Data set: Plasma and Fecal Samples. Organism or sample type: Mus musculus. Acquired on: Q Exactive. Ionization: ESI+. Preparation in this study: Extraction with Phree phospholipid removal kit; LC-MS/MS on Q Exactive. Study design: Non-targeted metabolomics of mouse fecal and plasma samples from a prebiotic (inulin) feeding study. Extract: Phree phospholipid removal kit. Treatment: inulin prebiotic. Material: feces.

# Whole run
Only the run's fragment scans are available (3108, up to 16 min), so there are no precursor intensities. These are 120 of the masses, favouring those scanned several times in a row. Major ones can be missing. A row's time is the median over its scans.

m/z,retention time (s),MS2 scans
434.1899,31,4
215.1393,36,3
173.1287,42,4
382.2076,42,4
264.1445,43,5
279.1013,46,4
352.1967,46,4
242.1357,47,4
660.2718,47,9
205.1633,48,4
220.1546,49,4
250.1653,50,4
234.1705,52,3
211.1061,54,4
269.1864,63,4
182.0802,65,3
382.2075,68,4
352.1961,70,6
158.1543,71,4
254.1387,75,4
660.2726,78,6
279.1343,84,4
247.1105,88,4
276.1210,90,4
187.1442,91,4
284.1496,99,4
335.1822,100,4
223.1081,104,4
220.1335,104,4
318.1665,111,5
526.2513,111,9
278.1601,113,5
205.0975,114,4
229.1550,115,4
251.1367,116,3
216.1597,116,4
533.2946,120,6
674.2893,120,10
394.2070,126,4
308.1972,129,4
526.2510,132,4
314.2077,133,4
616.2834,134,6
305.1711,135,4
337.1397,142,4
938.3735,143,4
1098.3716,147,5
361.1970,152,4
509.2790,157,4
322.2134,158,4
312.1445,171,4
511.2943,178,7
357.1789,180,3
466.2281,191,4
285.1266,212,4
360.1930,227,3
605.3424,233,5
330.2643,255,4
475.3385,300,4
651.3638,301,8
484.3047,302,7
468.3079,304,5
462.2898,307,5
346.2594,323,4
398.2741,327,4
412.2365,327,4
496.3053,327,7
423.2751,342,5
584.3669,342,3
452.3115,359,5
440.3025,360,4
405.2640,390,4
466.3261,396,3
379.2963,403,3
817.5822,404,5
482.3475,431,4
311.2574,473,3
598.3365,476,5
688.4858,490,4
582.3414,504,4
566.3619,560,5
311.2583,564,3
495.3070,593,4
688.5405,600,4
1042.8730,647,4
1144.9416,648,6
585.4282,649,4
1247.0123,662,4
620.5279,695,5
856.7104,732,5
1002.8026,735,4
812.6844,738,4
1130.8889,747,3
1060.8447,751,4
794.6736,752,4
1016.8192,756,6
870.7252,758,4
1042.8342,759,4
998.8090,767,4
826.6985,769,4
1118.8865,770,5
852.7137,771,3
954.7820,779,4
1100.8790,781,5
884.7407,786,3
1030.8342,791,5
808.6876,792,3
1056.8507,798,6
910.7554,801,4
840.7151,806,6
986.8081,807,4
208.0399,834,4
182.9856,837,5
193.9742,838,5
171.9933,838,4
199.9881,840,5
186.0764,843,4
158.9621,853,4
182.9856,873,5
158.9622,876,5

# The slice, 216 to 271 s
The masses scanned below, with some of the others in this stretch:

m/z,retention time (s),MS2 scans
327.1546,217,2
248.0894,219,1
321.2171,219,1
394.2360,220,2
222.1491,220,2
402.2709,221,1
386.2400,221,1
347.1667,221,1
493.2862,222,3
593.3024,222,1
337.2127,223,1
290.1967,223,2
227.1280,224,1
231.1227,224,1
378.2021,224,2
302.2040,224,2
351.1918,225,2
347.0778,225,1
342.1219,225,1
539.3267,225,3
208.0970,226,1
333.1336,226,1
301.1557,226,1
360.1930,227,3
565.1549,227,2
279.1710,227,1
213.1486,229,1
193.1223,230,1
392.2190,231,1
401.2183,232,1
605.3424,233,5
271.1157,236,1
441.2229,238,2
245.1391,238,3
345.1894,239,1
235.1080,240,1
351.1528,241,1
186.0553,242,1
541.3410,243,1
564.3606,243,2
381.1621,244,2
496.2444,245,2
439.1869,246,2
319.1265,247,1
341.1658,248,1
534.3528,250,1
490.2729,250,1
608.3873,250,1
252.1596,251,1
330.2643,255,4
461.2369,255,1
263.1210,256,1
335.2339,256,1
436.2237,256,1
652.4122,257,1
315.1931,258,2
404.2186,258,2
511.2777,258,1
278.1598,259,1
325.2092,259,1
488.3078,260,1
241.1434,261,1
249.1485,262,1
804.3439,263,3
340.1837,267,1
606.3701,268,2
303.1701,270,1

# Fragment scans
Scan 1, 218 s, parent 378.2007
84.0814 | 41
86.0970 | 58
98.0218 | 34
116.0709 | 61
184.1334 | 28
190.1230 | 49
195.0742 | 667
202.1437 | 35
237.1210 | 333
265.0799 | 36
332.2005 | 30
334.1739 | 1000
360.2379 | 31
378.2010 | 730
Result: Formula candidates: C17H29N3NaO5+ 0.09. Fragments with one fitting formula: 116.0709 C5H10NO2+, 86.0970 C5H12N+.

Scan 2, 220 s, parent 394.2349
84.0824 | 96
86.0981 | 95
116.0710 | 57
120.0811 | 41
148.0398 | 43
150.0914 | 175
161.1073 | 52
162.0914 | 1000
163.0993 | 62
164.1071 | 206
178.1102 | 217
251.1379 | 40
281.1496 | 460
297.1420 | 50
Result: Tentative composition C20H32N3O5+.
Peak assignments: 281.1496: C14H21N2O4+; 178.1102: C10H14N2O+•; 164.1071: C10H14NO+; 162.0914: C10H12NO+; 161.1073: C10H13N2+; 150.0914: C9H12NO+; 148.0398: C8H6NO2+; 120.0811: C8H10N+; 116.0710: C5H10NO2+

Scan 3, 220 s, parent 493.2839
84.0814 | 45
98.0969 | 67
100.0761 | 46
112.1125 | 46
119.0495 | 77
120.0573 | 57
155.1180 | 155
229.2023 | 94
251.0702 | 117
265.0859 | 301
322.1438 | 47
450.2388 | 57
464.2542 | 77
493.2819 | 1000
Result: [M+H]+ of C28H36N4O4; a weak lead is O=C1C2c3cc(ccc3OC2c2ccc(O)cc2)C2CC(O)=NCCCN1CCCCNCCCN2 or something close to it.
Possible structures for C28H36N4O4 [M+H]+ (probability): O=C1C2c3cc(ccc3OC2c2ccc(O)cc2)C2CC(O)=NCCCN1CCCCNCCCN2, p=0.35; O=C1CC2NCCCNCCCCN(CCCN1)C(=O)C=Cc1ccc(O)c(c1)Oc1ccc2cc1, p=0.12; O=C1CC2NCCCNCCCCN(CCCN1)C(=O)C1c3c(cccc32)OC1c1ccc(O)cc1, p=0.11; O=C1CC2NCCCCNCCCN(CCCN1)C(=O)C1c3cc2ccc3OC1c1ccc(O)cc1, p=0.06; something else, p=0.36
Peak assignments: 493.2819: C28H37N4O4+ precursor; 464.2542: C27H34N3O4+ loss of CH3N; 450.2388: C26H32N3O4+ loss of C2H5N; 322.1438: C20H20NO3+; 265.0859: C17H13O3+; 251.0702: C16H11O3+; 229.2023: C11H25N4O+; 155.1180: C8H15N2O+; 120.0573: C8H8O+•; 119.0495: C8H7O+; 112.1125: C7H14N+; 100.0761: C5H10NO+; 98.0969: C6H12N+; 84.0814: C5H10N+

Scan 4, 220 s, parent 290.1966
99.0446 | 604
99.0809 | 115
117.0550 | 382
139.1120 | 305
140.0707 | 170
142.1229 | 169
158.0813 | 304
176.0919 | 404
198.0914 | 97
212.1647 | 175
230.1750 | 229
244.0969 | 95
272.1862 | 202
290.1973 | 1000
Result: Ion formula C14H28NO5+; adduct and structure open.
Peak assignments: 290.1973: C14H28NO5+ precursor; 272.1862: C14H26NO4+ loss of H2O; 230.1750: C12H24NO3+ loss of C2H4O2; 212.1647: C12H22NO2+ loss of C2H6O3; 176.0919: C7H14NO4+; 158.0813: C7H12NO3+; 142.1229: C8H16NO+; 140.0707: C7H10NO2+; 139.1120: C9H15O+; 117.0550: C5H9O3+; 99.0809: C6H11O+; 99.0446: C5H7O2+

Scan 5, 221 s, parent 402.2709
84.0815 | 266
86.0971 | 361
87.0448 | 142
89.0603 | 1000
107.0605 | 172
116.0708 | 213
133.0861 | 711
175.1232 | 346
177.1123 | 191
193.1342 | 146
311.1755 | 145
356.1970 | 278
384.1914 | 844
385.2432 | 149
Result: Ion formula C17H40NO9+; adduct and structure open. This scan alone may not settle the call.
Peak assignments: 385.2432: C17H37O9+ loss of NH3; 177.1123: C8H17O4+; 133.0861: C6H13O3+; 89.0603: C4H9O2+; 87.0448: C4H7O2+

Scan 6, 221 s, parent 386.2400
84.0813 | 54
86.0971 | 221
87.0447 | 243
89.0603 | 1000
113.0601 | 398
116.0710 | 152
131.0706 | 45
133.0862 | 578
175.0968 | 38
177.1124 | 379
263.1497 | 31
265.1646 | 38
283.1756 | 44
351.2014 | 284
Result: Ion formula C16H36NO9+; adduct and structure open.
Peak assignments: 351.2014: C16H31O8+ loss of H2O + NH3; 283.1756: C12H27O7+; 177.1124: C8H17O4+; 133.0862: C6H13O3+; 131.0706: C6H11O3+; 113.0601: C6H9O2+; 89.0603: C4H9O2+; 87.0447: C4H7O2+

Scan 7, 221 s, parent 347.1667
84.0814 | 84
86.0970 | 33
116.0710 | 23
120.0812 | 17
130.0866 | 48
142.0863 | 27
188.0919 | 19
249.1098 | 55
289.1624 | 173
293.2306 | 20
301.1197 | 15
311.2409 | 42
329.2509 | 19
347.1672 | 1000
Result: Fragments with one fitting formula: 130.0866 C6H12NO2+, 120.0812 C8H10N+, 116.0710 C5H10NO2+, 86.0970 C5H12N+, 84.0814 C5H10N+. Often a marker: 86.0970 (leucine or isoleucine immonium), 84.0814 (lysine or pipecolate immonium); isomers are possible.

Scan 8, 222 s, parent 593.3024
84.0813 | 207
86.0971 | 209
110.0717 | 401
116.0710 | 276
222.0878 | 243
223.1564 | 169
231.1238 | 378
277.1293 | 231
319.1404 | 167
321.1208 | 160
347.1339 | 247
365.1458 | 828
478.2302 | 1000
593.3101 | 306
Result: Fragments with one fitting formula: 116.0710 C5H10NO2+, 86.0971 C5H12N+, 84.0813 C5H10N+. Often a marker: 86.0971 (leucine or isoleucine immonium), 84.0813 (lysine or pipecolate immonium); isomers are possible.

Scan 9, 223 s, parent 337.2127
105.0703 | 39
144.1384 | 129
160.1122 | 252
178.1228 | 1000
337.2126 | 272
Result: Likely formula C18H28N2O4 ([M+H]+, ion C18H29N2O4+).
Peak assignments: 337.2126: C18H29N2O4+ precursor; 178.1228: C11H16NO+; 160.1122: C11H14N+; 144.1384: C8H18NO+

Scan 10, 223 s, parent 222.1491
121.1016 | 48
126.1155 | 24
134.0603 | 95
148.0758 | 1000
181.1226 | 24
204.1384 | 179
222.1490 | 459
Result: Ion formula C13H20NO2+; adduct and structure open.
Peak assignments: 222.1490: C13H20NO2+ precursor; 204.1384: C13H18NO+ loss of H2O; 148.0758: C9H10NO+ loss of C4H10O; 134.0603: C8H8NO+ loss of C5H12O; 121.1016: C9H13+

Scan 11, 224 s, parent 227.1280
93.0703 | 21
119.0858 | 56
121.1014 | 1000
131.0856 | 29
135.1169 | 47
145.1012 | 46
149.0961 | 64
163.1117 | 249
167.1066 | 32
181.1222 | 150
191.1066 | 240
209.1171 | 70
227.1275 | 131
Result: Ion formula C12H19O4+; adduct and structure open.
Peak assignments: 227.1275: C12H19O4+ precursor; 209.1171: C12H17O3+ loss of H2O; 191.1066: C12H15O2+ loss of 2 H2O; 181.1222: C11H17O2+ loss of CH2O2; 163.1117: C11H15O+ loss of CH2O2 + H2O; 149.0961: C10H13O+ loss of C2H6O3; 145.1012: C11H13+; 135.1169: C10H15+ loss of C2H4O4; 121.1014: C9H13+; 119.0858: C9H11+

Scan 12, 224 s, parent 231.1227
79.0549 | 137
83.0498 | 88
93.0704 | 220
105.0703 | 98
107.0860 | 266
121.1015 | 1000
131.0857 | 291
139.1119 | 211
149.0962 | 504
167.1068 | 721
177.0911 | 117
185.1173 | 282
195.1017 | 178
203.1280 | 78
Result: Ion formula C11H19O5+; adduct and structure open.
Peak assignments: 203.1280: C10H19O4+ loss of CO; 195.1017: C11H15O3+ loss of 2 H2O; 185.1173: C10H17O3+ loss of CH2O2; 177.0911: C11H13O2+ loss of 3 H2O; 167.1068: C10H15O2+ loss of CH2O2 + H2O; 149.0962: C10H13O+; 139.1119: C9H15O+ loss of C2H4O4; 131.0857: C10H11+; 121.1015: C9H13+; 107.0860: C8H11+; 105.0703: C8H9+; 93.0704: C7H9+; 83.0498: C5H7O+; 79.0549: C6H7+

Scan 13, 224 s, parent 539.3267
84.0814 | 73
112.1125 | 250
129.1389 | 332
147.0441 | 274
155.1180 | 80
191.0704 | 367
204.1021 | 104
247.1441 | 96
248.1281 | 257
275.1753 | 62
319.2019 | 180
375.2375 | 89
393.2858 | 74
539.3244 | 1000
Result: Likely formula C30H42N4O5 ([M+H]+, ion C30H43N4O5+).
Possible structures for C30H42N4O5 [M+H]+ (probability): COc1ccc(C=CC(=O)N2CCCCNCCCNC(c3ccc(O)cc3)CC(=O)NCCC2)cc1OC (in silico), p=0.11; something else, p=0.89
Peak assignments: 539.3244: C30H43N4O5+ precursor; 393.2858: C21H37N4O3+; 319.2019: C18H27N2O3+; 275.1753: C16H23N2O2+; 248.1281: C14H18NO3+; 247.1441: C14H19N2O2+; 204.1021: C12H14NO2+; 191.0704: C11H11O3+; 155.1180: C8H15N2O+; 147.0441: C9H7O2+; 129.1389: C7H17N2+; 112.1125: C7H14N+; 84.0814: C5H10N+

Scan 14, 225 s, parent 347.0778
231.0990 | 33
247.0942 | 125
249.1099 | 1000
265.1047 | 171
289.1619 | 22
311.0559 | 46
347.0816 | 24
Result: Unknown.

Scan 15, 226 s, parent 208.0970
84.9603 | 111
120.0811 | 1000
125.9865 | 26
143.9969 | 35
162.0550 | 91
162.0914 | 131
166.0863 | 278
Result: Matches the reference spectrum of N-acetylphenylalanine. Formula C11H13NO3, ion [M+H]+, structure CC(=O)NC(Cc1ccccc1)C(=O)O.
Peak assignments: 166.0863: C9H12NO2+ loss of C2H2O; 162.0914: C10H12NO+ loss of CH2O2; 120.0811: C8H10N+ phenylalanine immonium

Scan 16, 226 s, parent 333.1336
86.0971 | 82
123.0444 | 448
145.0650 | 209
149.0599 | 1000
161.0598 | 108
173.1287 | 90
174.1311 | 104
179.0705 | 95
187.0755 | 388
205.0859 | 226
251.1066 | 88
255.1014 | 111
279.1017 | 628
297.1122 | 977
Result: Ion formula C18H21O6+; adduct and structure open.
Peak assignments: 297.1122: C18H17O4+ loss of 2 H2O; 279.1017: C18H15O3+ loss of 3 H2O; 255.1014: C16H15O3+ loss of C2H6O3; 251.1066: C17H15O2+; 205.0859: C12H13O3+; 187.0755: C12H11O2+; 179.0705: C10H11O3+; 161.0598: C10H9O2+; 149.0599: C9H9O2+; 145.0650: C10H9O+; 123.0444: C7H7O2+

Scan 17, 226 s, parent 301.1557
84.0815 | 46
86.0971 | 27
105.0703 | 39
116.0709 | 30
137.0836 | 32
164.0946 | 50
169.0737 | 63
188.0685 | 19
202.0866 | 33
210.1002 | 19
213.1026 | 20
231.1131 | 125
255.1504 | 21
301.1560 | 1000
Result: Ion formula C17H21N2O3+; adduct and structure open.
Peak assignments: 301.1560: C17H21N2O3+ precursor; 255.1504: C16H19N2O+ loss of CH2O2; 231.1131: C13H15N2O2+ loss of C4H6O; 213.1026: C13H13N2O+ loss of C4H8O2; 210.1002: C10H14N2O3+•; 202.0866: C12H12NO2+ loss of C5H9NO; 169.0737: C8H11NO3+•; 164.0946: C9H12N2O+•; 137.0836: C8H11NO+•; 116.0709: C5H10NO2+; 105.0703: C8H9+; 86.0971: C5H12N+; 84.0815: C5H10N+

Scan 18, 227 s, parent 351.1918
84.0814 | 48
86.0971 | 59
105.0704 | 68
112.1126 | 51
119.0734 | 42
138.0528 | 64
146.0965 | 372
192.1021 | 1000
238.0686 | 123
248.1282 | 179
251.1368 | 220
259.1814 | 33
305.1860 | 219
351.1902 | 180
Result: Likely formula C18H26N2O5 ([M+H]+, ion C18H27N2O5+).
Possible structures for C18H26N2O5 [M+H]+ (probability): CC(C)CC(NC(=O)C(C)NC(Cc1ccccc1)C(=O)O)C(=O)O (in silico), p=0.07; CCC(C)C(NC(=O)C(C)NC(Cc1ccccc1)C(=O)O)C(=O)O (in silico), p=0.06; something else, p=0.87
Peak assignments: 351.1902: C18H27N2O5+ precursor; 305.1860: C17H25N2O3+ loss of CH2O2; 248.1282: C14H18NO3+; 192.1021: C11H14NO2+; 146.0965: C10H12N+; 112.1126: C7H14N+; 105.0704: C8H9+; 86.0971: C5H12N+; 84.0814: C5H10N+

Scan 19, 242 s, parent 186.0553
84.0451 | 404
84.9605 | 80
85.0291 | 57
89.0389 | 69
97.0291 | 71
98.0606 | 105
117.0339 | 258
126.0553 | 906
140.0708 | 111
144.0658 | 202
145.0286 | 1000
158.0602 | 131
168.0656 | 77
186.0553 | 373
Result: Ion formula C11H8NO2+; adduct and structure open.

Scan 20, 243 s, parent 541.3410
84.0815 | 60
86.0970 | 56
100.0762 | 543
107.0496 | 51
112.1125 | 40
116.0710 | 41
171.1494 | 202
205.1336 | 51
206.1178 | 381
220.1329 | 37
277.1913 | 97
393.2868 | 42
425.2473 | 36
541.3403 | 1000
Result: Likely formula C30H44N4O5 ([M+H]+, ion C30H45N4O5+).
Possible structures for C30H44N4O5 [M+H]+ (probability): CC(=O)NCCCNCCCCN(CCCNC(=O)CCc1ccc(O)cc1)C(=O)CCc1ccc(O)cc1 (in silico), p=0.20; something else, p=0.80
Peak assignments: 541.3403: C30H45N4O5+ precursor; 393.2868: C21H37N4O3+; 277.1913: C16H25N2O2+; 220.1329: C13H18NO2+; 206.1178: C12H16NO2+; 205.1336: C12H17N2O+; 171.1494: C9H19N2O+; 116.0710: C5H10NO2+; 112.1125: C7H14N+; 107.0496: C7H7O+; 100.0762: C5H10NO+; 86.0970: C5H12N+; 84.0815: C5H10N+

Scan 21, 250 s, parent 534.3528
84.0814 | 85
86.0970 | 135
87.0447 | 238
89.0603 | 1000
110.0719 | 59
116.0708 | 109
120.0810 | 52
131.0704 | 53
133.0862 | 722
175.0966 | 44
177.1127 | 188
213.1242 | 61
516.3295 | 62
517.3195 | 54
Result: Fragments with one fitting formula: 133.0862 C6H13O3+, 120.0810 C8H10N+, 116.0708 C5H10NO2+, 89.0603 C4H9O2+, 87.0447 C4H7O2+, 86.0970 C5H12N+, 84.0814 C5H10N+. Often a marker: 133.0862 (polyethylene glycol unit), 89.0603 (polyethylene glycol unit); isomers are possible.

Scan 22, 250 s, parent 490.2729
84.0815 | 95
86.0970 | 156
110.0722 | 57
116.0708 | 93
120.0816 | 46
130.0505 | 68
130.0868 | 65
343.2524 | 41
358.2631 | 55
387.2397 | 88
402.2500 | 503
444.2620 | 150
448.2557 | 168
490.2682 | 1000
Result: Fragments with one fitting formula: 130.0868 C6H12NO2+, 130.0505 C5H8NO3+, 120.0816 C8H10N+, 116.0708 C5H10NO2+, 86.0970 C5H12N+, 84.0815 C5H10N+. Often a marker: 86.0970 (leucine or isoleucine immonium), 84.0815 (lysine or pipecolate immonium); isomers are possible.

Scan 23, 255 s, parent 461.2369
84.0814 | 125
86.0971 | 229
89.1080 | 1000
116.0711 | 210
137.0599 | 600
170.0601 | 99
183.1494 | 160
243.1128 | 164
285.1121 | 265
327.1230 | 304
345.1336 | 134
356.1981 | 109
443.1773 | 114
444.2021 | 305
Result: Fragments with one fitting formula: 116.0711 C5H10NO2+, 89.1080 C4H13N2+, 86.0971 C5H12N+, 84.0814 C5H10N+. Often a marker: 86.0971 (leucine or isoleucine immonium); isomers are possible.

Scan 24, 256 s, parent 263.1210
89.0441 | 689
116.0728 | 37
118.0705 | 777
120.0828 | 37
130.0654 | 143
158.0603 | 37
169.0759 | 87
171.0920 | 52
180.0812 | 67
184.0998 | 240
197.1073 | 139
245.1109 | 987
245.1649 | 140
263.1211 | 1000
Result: Precursor loses H2O to 245.1109. Fragments with one fitting formula: 171.0920 C11H11N2+, 130.0654 C9H8N+.

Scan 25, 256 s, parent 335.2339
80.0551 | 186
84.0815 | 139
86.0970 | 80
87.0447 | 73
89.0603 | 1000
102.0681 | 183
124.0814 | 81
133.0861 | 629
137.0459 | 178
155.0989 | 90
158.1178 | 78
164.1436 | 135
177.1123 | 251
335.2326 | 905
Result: Fragments with one fitting formula: 164.1436 C11H18N+, 133.0861 C6H13O3+, 89.0603 C4H9O2+, 87.0447 C4H7O2+, 86.0970 C5H12N+, 84.0815 C5H10N+. Often a marker: 133.0861 (polyethylene glycol unit), 89.0603 (polyethylene glycol unit); isomers are possible.

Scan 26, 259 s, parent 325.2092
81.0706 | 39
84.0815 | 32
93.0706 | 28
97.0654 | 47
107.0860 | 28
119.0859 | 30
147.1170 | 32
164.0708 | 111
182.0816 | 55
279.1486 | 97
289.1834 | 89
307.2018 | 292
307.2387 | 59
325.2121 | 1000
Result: Fragments with one fitting formula: 119.0859 C9H11+, 107.0860 C8H11+, 97.0654 C6H9O+, 93.0706 C7H9+, 84.0815 C5H10N+, 81.0706 C6H9+.

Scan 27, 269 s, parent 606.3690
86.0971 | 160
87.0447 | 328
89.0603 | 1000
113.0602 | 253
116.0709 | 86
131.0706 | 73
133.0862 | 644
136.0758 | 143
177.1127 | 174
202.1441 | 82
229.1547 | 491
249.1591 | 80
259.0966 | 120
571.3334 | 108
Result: Likely formula C26H52O14 ([M+NH4]+, ion C26H56NO14+).
Possible structures for C26H52O14 [M+NH4]+ (probability): COC(=O)CCOCCOCCOCCOCCOCCOCCOCCOCCOCCOCCOCCO, p=0.27; OCCOCCOCCOCCOCCOCCOC=COCCOCCOCCOCCOCCOCCO (in silico), p=0.04; CC(=O)OCCOCCOCCOCCOCCOCCOCCOCCOCCOCCOCCOCCO (in silico), p=0.03; something else, p=0.66
Peak assignments: 571.3334: C26H51O13+ loss of H2O + NH3; 259.0966: C15H15O4+; 202.1441: C10H20NO3+; 177.1127: C8H17O4+; 133.0862: C6H13O3+; 131.0706: C6H11O3+; 113.0602: C6H9O2+; 89.0603: C4H9O2+; 87.0447: C4H7O2+

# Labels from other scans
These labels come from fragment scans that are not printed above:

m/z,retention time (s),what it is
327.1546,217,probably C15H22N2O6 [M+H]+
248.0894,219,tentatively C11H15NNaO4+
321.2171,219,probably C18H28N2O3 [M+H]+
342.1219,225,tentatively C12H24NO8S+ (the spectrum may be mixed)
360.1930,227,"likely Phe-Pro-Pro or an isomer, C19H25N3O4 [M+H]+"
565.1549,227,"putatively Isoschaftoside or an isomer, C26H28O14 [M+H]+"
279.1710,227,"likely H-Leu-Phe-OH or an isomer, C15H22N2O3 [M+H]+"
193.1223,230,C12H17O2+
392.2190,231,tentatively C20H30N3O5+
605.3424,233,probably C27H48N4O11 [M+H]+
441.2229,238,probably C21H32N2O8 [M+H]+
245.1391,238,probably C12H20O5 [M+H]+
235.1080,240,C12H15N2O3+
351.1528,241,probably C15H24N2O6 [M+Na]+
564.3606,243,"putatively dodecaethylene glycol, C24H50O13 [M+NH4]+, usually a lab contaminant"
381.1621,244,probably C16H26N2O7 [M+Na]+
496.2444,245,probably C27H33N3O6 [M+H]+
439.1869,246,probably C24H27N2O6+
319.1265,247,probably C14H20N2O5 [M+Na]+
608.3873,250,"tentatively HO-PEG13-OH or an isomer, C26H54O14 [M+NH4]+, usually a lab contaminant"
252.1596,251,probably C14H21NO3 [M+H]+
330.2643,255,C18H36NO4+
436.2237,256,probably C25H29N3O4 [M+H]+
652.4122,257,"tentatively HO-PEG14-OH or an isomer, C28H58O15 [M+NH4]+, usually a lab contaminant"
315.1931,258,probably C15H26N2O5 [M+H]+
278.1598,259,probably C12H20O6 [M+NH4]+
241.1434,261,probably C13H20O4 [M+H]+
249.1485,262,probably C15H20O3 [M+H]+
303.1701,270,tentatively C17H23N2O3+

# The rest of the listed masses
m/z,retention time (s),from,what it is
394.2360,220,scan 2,tentatively C20H32N3O5+
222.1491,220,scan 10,C13H20NO2+
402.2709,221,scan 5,probably C17H40NO9+
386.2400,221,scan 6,C16H36NO9+
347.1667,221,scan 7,unlabelled
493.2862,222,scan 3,"tentatively O=C1C2c3cc(ccc3OC2c2ccc(O)cc2)C2CC(O)=NCCCN1CCCCNCCCN2 or an isomer, C28H36N4O4 [M+H]+"
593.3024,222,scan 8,unlabelled
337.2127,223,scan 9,probably C18H28N2O4 [M+H]+
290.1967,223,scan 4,C14H28NO5+
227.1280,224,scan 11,C12H19O4+
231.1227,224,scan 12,C11H19O5+
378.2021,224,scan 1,unlabelled
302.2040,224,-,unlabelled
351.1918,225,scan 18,probably C18H26N2O5 [M+H]+
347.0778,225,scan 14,unlabelled
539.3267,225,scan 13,probably C30H42N4O5 [M+H]+
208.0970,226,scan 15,"putatively N-acetylphenylalanine, C11H13NO3 [M+H]+"
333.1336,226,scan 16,C18H21O6+
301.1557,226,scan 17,C17H21N2O3+
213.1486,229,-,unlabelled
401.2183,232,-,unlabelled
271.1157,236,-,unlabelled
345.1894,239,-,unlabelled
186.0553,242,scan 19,probably C11H8NO2+
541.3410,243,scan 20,probably C30H44N4O5 [M+H]+
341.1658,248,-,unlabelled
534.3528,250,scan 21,unlabelled
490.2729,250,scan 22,unlabelled
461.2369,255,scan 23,unlabelled
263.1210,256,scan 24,unlabelled
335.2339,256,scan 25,unlabelled
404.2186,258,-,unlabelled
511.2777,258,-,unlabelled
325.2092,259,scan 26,unlabelled
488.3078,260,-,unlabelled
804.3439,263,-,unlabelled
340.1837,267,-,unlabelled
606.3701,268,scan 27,probably C26H52O14 [M+NH4]+